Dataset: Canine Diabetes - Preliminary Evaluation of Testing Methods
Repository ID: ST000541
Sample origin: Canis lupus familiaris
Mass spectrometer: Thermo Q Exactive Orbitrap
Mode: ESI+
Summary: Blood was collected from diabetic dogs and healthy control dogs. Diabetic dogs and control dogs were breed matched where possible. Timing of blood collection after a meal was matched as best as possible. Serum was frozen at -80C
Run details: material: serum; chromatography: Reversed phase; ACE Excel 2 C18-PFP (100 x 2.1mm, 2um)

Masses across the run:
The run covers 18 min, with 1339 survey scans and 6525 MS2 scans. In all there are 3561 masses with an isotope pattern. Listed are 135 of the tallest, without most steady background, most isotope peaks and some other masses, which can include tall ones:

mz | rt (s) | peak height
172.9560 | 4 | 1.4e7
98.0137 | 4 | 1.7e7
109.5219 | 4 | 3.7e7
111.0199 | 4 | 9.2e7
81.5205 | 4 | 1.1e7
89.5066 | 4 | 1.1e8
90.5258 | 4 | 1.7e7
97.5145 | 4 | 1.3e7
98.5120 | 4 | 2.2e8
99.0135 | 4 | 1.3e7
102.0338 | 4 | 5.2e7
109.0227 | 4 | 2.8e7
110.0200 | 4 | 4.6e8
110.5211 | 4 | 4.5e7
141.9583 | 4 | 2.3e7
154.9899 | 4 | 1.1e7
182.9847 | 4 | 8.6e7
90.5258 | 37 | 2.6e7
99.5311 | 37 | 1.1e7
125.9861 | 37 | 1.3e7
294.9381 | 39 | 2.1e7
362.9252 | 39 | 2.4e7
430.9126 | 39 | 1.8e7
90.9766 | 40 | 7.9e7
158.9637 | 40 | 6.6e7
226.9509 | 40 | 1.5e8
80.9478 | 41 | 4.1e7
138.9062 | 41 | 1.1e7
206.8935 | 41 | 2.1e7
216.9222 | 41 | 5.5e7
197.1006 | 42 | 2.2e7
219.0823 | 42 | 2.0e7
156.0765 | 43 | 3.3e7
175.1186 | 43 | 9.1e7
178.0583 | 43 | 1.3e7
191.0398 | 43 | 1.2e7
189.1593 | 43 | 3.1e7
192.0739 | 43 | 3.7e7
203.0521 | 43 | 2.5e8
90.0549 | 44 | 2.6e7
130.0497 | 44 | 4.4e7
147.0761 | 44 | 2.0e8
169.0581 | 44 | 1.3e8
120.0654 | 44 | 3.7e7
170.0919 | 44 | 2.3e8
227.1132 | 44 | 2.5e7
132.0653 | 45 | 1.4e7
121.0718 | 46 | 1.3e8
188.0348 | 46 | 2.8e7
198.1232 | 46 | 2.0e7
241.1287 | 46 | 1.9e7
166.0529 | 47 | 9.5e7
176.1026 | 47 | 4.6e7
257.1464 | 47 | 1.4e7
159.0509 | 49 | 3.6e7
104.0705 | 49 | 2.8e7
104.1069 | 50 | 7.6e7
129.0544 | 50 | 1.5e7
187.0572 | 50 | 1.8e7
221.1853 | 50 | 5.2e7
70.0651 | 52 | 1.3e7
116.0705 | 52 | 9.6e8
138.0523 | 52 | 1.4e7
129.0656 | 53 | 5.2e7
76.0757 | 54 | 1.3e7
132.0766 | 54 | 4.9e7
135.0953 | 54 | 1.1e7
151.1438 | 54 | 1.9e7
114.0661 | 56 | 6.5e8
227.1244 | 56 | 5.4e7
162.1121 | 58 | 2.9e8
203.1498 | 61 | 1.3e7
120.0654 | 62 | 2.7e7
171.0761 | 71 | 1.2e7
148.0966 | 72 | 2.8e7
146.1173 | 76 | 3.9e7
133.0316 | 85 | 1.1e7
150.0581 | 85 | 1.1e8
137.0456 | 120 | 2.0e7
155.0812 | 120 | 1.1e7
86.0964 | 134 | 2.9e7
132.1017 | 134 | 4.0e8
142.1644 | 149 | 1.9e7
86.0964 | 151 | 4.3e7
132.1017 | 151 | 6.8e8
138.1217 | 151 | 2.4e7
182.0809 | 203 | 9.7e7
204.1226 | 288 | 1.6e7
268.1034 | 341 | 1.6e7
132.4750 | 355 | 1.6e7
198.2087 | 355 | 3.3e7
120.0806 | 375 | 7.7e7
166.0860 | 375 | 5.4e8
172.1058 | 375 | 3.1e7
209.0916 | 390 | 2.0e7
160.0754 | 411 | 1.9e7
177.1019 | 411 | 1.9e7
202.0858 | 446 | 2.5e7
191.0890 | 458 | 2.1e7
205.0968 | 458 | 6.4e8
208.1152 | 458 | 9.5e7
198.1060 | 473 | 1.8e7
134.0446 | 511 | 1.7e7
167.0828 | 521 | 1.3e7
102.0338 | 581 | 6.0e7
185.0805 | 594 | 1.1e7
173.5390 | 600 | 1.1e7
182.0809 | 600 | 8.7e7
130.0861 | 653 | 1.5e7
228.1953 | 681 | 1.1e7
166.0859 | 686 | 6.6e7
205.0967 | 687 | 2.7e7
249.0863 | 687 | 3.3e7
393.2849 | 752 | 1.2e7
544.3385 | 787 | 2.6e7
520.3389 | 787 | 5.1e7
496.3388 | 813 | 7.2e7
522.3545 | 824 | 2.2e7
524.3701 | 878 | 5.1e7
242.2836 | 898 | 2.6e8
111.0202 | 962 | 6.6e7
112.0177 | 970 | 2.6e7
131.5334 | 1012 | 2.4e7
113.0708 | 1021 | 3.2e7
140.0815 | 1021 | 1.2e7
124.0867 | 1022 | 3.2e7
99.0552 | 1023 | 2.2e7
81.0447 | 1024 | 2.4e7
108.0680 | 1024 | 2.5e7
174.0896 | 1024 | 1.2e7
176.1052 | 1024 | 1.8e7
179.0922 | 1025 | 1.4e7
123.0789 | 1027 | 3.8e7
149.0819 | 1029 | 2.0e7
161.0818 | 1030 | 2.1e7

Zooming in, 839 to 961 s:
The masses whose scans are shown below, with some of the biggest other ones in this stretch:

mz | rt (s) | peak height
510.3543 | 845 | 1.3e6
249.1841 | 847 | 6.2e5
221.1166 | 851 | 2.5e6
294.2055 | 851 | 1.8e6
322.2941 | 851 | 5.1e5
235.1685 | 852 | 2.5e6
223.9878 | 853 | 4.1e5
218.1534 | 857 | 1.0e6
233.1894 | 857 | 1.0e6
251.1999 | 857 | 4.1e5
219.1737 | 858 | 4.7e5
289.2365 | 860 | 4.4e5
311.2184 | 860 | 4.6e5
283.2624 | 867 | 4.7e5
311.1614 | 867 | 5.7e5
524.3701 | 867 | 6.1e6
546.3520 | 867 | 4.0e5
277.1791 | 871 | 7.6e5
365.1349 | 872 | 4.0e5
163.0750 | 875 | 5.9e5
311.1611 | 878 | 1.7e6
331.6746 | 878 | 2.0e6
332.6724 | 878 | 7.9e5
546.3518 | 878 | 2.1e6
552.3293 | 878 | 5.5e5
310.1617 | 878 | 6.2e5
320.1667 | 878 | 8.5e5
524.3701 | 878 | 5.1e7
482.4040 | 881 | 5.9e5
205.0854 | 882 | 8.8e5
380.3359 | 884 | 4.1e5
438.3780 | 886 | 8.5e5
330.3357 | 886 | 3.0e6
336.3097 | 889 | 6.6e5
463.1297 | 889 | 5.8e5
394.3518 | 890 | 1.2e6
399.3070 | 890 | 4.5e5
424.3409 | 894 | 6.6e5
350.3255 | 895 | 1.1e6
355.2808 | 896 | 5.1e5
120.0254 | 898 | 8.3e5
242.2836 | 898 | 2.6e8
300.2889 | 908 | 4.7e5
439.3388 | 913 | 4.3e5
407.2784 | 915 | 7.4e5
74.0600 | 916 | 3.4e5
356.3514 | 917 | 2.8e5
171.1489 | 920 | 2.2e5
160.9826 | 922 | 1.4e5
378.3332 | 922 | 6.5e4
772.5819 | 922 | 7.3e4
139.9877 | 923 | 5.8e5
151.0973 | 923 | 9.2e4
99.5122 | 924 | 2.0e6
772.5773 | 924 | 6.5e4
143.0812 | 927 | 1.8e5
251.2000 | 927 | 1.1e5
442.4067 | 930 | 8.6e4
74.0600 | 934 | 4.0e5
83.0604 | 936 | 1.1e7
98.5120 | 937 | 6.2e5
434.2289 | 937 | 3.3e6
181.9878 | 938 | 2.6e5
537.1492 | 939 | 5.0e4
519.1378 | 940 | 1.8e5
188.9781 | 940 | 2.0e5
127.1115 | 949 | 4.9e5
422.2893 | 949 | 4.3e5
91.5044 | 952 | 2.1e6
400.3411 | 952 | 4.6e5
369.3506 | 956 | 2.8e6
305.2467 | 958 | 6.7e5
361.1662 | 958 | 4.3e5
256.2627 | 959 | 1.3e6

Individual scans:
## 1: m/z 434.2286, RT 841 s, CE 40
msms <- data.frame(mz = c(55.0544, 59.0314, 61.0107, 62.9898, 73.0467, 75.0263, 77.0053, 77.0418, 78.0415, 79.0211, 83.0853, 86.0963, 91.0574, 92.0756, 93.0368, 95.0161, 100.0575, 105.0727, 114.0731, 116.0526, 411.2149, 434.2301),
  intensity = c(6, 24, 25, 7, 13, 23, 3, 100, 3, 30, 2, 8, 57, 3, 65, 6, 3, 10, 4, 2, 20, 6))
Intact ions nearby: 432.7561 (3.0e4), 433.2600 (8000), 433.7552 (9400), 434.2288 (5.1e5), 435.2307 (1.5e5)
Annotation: Formula candidates: C23H36N3OS2+ 0.10.

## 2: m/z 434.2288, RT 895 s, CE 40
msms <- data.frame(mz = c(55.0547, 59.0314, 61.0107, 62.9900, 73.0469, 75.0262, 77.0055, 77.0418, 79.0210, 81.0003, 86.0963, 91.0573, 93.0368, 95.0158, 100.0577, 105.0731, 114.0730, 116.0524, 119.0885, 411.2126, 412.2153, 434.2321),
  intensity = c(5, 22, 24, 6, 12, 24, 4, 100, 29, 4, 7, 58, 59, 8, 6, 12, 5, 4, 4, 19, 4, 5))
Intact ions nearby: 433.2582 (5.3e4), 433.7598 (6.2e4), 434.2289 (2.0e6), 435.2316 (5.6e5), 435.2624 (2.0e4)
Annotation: Formula candidates: C23H36N3OS2+ 0.12.

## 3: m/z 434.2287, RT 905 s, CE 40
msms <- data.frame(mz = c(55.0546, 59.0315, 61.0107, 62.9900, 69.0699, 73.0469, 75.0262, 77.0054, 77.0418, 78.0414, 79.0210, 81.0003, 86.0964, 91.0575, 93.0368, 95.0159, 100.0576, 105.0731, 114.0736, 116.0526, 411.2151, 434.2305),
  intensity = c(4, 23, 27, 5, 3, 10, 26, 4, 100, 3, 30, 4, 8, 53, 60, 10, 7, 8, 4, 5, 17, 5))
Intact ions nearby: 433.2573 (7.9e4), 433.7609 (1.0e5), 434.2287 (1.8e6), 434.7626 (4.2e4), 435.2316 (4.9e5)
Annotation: Formula candidates: C23H36N3OS2+ 0.13.

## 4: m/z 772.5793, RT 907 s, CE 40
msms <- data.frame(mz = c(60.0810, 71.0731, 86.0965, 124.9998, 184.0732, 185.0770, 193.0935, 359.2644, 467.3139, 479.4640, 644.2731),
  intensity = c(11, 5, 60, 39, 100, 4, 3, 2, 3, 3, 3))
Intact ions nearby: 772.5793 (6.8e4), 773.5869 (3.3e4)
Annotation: Unknown.

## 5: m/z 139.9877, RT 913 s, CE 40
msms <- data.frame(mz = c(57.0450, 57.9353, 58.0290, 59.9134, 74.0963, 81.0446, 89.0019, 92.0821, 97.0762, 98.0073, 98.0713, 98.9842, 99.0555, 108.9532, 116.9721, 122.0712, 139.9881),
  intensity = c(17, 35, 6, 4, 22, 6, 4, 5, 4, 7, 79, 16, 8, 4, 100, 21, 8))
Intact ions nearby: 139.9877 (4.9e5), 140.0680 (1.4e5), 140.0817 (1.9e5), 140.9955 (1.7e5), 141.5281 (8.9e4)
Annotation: Likely inorganic or metal-containing ion. A better scan would help confirm this. Estimated probability 0.78.

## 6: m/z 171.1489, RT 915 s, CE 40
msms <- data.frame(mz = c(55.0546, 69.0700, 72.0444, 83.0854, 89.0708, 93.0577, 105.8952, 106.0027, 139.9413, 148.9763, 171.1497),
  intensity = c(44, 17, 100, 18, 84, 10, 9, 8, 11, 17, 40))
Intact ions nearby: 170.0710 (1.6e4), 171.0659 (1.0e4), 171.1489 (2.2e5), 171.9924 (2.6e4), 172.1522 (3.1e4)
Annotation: Likely formula C9H18N2O ([M+H]+, ion C9H19N2O+). Estimated probability 0.88.
Chance of each structure for C9H18N2O [M+H]+:
  3-Cyclohexyl-1,1-dimethylurea, CN(C)C(=O)NC1CCCCC1 27%
  other 73%

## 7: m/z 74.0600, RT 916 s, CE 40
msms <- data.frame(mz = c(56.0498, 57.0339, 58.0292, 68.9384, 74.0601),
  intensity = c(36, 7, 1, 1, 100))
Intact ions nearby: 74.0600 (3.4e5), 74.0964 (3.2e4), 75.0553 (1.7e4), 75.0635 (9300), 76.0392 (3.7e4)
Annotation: Mass differences fit NH3 to 57.0339, H2O to 56.0498. Likely formula C3H7NO ([M+H]+, ion C3H8NO+). Estimated probability 0.95.
Chance of each structure for C3H7NO [M+H]+:
  Aminoacetone, CC(=O)CN 27%
  Acetone oxime, CC(C)=NO 6%
  N-Methylacetamide, CNC(C)=O 3%
  3-Aminopropanal, NCCC=O 3%
  other 61%

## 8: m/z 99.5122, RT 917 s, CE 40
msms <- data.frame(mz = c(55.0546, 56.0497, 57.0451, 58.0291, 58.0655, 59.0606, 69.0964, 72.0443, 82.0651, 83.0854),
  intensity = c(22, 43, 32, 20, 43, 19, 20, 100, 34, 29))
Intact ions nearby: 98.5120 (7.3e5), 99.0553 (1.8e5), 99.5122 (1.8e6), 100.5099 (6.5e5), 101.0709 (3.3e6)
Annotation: Unassigned.

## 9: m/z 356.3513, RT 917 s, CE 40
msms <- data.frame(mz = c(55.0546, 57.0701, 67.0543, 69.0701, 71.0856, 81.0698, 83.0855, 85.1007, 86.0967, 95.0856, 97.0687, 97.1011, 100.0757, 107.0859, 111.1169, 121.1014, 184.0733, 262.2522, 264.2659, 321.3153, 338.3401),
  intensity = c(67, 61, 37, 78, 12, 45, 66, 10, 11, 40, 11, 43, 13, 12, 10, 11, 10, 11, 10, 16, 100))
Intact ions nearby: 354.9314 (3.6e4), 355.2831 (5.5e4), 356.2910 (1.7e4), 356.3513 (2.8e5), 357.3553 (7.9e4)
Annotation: Mass differences fit H2O + NH3 to 321.3153. Likely formula C22H45NO2 ([M+H]+, ion C22H46NO2+). Estimated probability 0.90.

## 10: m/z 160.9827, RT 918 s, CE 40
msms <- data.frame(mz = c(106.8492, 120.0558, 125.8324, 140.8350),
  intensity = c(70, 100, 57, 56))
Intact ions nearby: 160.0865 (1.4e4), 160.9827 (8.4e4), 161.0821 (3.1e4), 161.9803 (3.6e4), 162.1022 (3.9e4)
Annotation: Likely inorganic or metal-containing ion. Estimated probability 0.65.

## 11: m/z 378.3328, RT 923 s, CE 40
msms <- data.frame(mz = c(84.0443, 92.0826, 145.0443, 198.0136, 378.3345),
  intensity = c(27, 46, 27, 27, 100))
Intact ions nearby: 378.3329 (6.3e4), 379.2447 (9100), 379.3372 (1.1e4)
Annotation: Composition C22H45NNaO2+; not identified further. Another ion of the same compound would help confirm this.

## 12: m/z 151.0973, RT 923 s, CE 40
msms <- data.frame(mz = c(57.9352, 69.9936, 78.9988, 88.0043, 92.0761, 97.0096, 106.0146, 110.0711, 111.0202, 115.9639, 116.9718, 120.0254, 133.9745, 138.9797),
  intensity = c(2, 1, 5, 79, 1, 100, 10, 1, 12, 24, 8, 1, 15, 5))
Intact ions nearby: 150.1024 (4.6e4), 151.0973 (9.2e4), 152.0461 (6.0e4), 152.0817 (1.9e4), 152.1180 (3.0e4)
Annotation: Tentative composition C7H11N4+. Another ion of the same compound would help confirm this. Much of the strong signal is not assigned to this ion.

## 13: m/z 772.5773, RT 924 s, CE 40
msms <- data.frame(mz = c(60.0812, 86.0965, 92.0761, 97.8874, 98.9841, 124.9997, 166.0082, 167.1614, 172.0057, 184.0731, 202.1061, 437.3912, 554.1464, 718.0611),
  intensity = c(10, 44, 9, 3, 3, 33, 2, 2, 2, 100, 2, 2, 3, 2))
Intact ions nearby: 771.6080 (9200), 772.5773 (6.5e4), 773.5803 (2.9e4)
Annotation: Unassigned.

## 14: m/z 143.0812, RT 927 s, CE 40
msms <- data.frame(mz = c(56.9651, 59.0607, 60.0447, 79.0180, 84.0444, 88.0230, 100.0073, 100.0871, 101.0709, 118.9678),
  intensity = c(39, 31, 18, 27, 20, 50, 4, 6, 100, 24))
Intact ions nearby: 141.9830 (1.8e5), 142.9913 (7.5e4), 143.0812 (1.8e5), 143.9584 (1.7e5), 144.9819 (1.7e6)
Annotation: Mass differences fit C2H2O to 101.0709. Likely formula C6H10N2O2 ([M+H]+, ion C6H11N2O2+). Estimated probability 0.81.
Chance of each structure for C6H10N2O2 [M+H]+:
  N-[(Z)-2-acetamidoethenyl]acetamide, CC(=O)NC=CNC(C)=O 21%
  CC(=O)N=C(C)NC(C)=O (in silico) 5%
  CC(=O)N1CCN1C(C)=O (in silico) 5%
  other 69%

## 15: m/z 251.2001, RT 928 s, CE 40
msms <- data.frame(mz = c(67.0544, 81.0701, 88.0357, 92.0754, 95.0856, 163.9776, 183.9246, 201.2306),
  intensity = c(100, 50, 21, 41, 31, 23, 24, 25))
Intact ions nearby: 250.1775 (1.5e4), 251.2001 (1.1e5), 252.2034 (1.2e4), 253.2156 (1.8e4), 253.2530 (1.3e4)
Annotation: Tentative composition C16H27O2+. Estimated probability 0.82.

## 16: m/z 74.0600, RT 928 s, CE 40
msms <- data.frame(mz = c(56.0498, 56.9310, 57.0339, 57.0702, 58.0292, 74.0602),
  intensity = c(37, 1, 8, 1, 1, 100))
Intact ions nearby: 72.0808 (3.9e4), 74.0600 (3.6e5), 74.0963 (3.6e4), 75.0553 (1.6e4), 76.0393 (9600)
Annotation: Mass differences fit NH3 to 57.0339, H2O to 56.0498. Tentatively Aminoacetone, CC(=O)CN (C3H7NO, [M+H]+). Estimated probability 0.52.
Chance of each structure for C3H7NO [M+H]+:
  Aminoacetone, CC(=O)CN 52%
  other 48%

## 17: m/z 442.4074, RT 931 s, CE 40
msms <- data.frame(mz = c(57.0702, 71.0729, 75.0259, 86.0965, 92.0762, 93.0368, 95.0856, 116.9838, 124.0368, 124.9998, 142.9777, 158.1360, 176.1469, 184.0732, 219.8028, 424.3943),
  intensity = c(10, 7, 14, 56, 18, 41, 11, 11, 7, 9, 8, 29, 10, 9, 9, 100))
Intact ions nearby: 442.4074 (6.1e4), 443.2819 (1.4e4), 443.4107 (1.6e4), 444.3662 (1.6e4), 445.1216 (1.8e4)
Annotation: No annotation.

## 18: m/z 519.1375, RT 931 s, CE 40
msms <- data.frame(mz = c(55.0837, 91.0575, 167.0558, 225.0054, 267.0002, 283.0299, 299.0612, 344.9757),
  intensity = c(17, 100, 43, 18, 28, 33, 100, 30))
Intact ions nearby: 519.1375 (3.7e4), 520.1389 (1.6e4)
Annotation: Likely siloxane background ion. Estimated probability 0.95.

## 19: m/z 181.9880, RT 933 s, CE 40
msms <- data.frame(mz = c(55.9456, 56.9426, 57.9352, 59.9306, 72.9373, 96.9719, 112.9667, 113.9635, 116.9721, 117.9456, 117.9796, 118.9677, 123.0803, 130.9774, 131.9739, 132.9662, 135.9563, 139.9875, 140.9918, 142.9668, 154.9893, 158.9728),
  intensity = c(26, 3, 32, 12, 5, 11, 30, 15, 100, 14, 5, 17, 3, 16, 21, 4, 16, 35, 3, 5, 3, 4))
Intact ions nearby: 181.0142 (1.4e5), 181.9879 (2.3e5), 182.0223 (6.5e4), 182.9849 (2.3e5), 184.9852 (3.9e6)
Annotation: Likely inorganic or metal-containing ion. Estimated probability 0.80.

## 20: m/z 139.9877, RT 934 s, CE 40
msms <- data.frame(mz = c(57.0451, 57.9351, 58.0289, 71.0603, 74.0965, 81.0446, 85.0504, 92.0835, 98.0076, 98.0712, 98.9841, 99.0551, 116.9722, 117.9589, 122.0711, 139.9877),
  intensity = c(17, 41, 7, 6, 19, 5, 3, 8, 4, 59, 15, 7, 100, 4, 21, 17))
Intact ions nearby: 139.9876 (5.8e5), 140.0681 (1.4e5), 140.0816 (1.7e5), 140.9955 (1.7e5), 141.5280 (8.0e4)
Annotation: Likely inorganic or metal-containing ion. A better scan would help confirm this. Estimated probability 0.78.

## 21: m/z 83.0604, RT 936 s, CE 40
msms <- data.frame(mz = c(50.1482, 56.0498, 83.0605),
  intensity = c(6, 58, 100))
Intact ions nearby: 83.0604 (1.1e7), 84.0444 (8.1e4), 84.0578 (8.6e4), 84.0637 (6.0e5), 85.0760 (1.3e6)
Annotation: Mass differences fit HCN to 56.0498. Likely formula C4H6N2 ([M+H]+, ion C4H7N2+). A better scan would help confirm this. Estimated probability 0.90.
Chance of each structure for C4H6N2 [M+H]+:
  Fomepizole, Cc1cn[nH]c1 34%
  4-methylimidazole, Cc1cnc[nH]1 6%
  other 60%

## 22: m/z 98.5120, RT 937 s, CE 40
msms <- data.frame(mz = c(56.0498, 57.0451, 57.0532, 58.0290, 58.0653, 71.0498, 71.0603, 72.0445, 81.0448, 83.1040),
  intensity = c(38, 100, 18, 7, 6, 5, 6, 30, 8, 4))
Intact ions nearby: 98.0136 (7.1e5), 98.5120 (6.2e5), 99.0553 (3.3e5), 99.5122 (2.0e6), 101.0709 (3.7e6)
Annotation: No confident match or formula. The spectrum may be mixed.

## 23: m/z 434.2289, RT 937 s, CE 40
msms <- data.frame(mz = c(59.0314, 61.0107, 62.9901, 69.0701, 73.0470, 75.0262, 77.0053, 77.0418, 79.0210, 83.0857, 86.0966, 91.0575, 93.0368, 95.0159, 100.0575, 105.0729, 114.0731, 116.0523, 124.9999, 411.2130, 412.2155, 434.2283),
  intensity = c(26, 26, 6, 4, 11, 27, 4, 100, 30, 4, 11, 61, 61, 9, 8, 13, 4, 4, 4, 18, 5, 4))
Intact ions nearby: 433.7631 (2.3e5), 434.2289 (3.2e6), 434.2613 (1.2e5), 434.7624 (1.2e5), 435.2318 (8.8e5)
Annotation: Formula candidates: C23H36N3OS2+ 0.09.

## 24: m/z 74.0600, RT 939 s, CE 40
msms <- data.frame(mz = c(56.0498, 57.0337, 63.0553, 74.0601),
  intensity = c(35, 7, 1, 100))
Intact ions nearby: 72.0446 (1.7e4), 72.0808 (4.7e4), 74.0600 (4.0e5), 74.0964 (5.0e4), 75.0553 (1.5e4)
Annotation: Mass differences fit NH3 to 57.0337, H2O to 56.0498. Likely formula C3H7NO ([M+H]+, ion C3H8NO+). Estimated probability 0.77.
Chance of each structure for C3H7NO [M+H]+:
  Propanamide, CCC(N)=O 15%
  N-Methylacetamide, CNC(C)=O 15%
  2-aminoprop-2-en-1-ol, C=C(N)CO 15%
  Aminoacetone, CC(=O)CN 11%
  Acetone oxime, CC(C)=NO 7%
  other 37%

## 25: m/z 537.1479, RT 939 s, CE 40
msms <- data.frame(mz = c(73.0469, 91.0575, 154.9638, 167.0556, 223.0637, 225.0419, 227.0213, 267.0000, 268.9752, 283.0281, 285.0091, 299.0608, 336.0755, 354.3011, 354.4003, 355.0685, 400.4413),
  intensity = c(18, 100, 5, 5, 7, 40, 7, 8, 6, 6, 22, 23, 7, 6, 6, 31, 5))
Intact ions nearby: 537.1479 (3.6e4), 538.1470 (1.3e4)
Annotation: Likely siloxane background ion. Estimated probability 0.95.

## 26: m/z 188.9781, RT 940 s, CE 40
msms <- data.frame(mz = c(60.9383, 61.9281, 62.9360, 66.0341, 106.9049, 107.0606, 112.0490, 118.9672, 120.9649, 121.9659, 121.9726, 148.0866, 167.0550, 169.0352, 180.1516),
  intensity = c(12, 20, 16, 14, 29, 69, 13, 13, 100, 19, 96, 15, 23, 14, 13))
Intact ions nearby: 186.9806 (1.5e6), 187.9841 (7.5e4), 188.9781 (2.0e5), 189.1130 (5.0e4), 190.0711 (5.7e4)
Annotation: Likely inorganic or metal-containing ion. Estimated probability 0.80.

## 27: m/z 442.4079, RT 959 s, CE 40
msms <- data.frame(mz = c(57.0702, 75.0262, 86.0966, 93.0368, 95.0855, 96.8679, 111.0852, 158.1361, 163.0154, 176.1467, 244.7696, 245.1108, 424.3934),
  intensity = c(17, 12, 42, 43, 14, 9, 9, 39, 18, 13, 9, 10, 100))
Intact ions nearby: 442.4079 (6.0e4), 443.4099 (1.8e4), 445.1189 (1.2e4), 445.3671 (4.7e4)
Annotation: No confident match or formula.

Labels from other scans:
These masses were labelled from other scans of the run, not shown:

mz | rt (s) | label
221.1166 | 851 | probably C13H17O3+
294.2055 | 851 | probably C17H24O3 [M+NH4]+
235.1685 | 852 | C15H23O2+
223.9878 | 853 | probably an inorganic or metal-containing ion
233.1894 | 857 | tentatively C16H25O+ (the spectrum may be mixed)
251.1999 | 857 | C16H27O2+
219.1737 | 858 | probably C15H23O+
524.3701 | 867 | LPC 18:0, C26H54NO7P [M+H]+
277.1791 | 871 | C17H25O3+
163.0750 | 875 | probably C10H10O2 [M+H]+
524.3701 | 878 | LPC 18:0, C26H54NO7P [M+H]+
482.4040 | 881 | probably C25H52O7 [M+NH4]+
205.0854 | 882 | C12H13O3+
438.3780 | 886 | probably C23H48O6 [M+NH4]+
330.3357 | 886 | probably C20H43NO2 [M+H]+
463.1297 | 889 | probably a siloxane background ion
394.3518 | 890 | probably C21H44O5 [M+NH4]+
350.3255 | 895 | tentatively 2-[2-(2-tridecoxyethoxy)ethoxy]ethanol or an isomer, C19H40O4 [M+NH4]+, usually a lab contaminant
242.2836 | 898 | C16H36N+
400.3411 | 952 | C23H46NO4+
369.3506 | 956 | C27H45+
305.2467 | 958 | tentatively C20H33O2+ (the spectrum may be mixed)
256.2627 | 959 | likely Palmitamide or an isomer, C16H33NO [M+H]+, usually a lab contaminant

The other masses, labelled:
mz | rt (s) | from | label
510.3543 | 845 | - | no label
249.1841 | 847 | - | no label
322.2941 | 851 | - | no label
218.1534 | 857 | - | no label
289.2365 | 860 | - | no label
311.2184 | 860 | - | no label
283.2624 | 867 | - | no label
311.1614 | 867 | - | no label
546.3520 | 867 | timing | probably [M+Na]+ of the molecule that gives 524.3701 (LPC 18:0)
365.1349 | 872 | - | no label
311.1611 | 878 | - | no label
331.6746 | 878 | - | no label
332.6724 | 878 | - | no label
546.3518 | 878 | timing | probably [M+Na]+ of the molecule that gives 524.3701 (LPC 18:0)
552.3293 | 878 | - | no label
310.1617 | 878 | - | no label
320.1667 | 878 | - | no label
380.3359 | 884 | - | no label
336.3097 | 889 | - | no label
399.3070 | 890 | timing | probably [M+Na]+ of the molecule that gives 394.3518 (C21H44O5)
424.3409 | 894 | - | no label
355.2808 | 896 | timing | probably [M+Na]+ of the molecule that gives 350.3255 (tentatively 2-[2-(2-tridecoxyethoxy)ethoxy]ethanol or an isomer), usually a lab contaminant
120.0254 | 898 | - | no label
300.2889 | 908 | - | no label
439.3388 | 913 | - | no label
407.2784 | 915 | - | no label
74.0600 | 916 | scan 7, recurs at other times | probably C3H7NO [M+H]+ (perhaps background, or a peak's tail)
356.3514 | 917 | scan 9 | probably C22H45NO2 [M+H]+
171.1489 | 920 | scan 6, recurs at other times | probably C9H18N2O [M+H]+ (perhaps background, or a peak's tail)
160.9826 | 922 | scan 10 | probably an inorganic or metal-containing ion
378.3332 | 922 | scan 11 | probably C22H45NNaO2+
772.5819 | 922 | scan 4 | no label
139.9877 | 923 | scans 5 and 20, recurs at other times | probably an inorganic or metal-containing ion (perhaps background, or a peak's tail)
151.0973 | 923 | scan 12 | tentatively C7H11N4+ (the spectrum may be mixed)
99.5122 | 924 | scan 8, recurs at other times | no label (perhaps background, or a peak's tail)
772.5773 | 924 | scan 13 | no label
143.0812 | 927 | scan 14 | probably C6H10N2O2 [M+H]+
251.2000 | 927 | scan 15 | tentatively C16H27O2+
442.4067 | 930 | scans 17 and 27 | no label
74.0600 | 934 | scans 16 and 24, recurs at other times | tentatively Aminoacetone, C3H7NO [M+H]+ (perhaps background, or a peak's tail)
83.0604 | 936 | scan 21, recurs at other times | probably C4H6N2 [M+H]+ (perhaps background, or a peak's tail)
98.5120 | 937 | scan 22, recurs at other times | no label (perhaps background, or a peak's tail)
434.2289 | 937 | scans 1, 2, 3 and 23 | no label
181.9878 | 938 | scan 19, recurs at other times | probably an inorganic or metal-containing ion (perhaps background, or a peak's tail)
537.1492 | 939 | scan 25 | probably a siloxane background ion
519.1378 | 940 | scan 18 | probably a siloxane background ion
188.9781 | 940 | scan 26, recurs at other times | probably an inorganic or metal-containing ion (perhaps background, or a peak's tail)
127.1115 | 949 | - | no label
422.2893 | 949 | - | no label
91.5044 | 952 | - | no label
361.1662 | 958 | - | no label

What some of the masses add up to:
- At 867 s, 2 masses probably come from one molecule, LPC 18:0 (C26H54NO7P): 524.3701 [M+H]+ and 546.3520 [M+Na]+.
- At 878 s, 2 masses probably come from one molecule, LPC 18:0 (C26H54NO7P): 524.3701 [M+H]+ and 546.3518 [M+Na]+.
- At 890 s, 2 masses probably come from one molecule, C21H44O5: 394.3518 [M+NH4]+ and 399.3070 [M+Na]+.
- At 895 s, 2 masses probably come from one molecule, tentatively 2-[2-(2-tridecoxyethoxy)ethoxy]ethanol or an isomer (C19H40O4), usually a lab contaminant: 350.3255 [M+NH4]+ and 355.2808 [M+Na]+.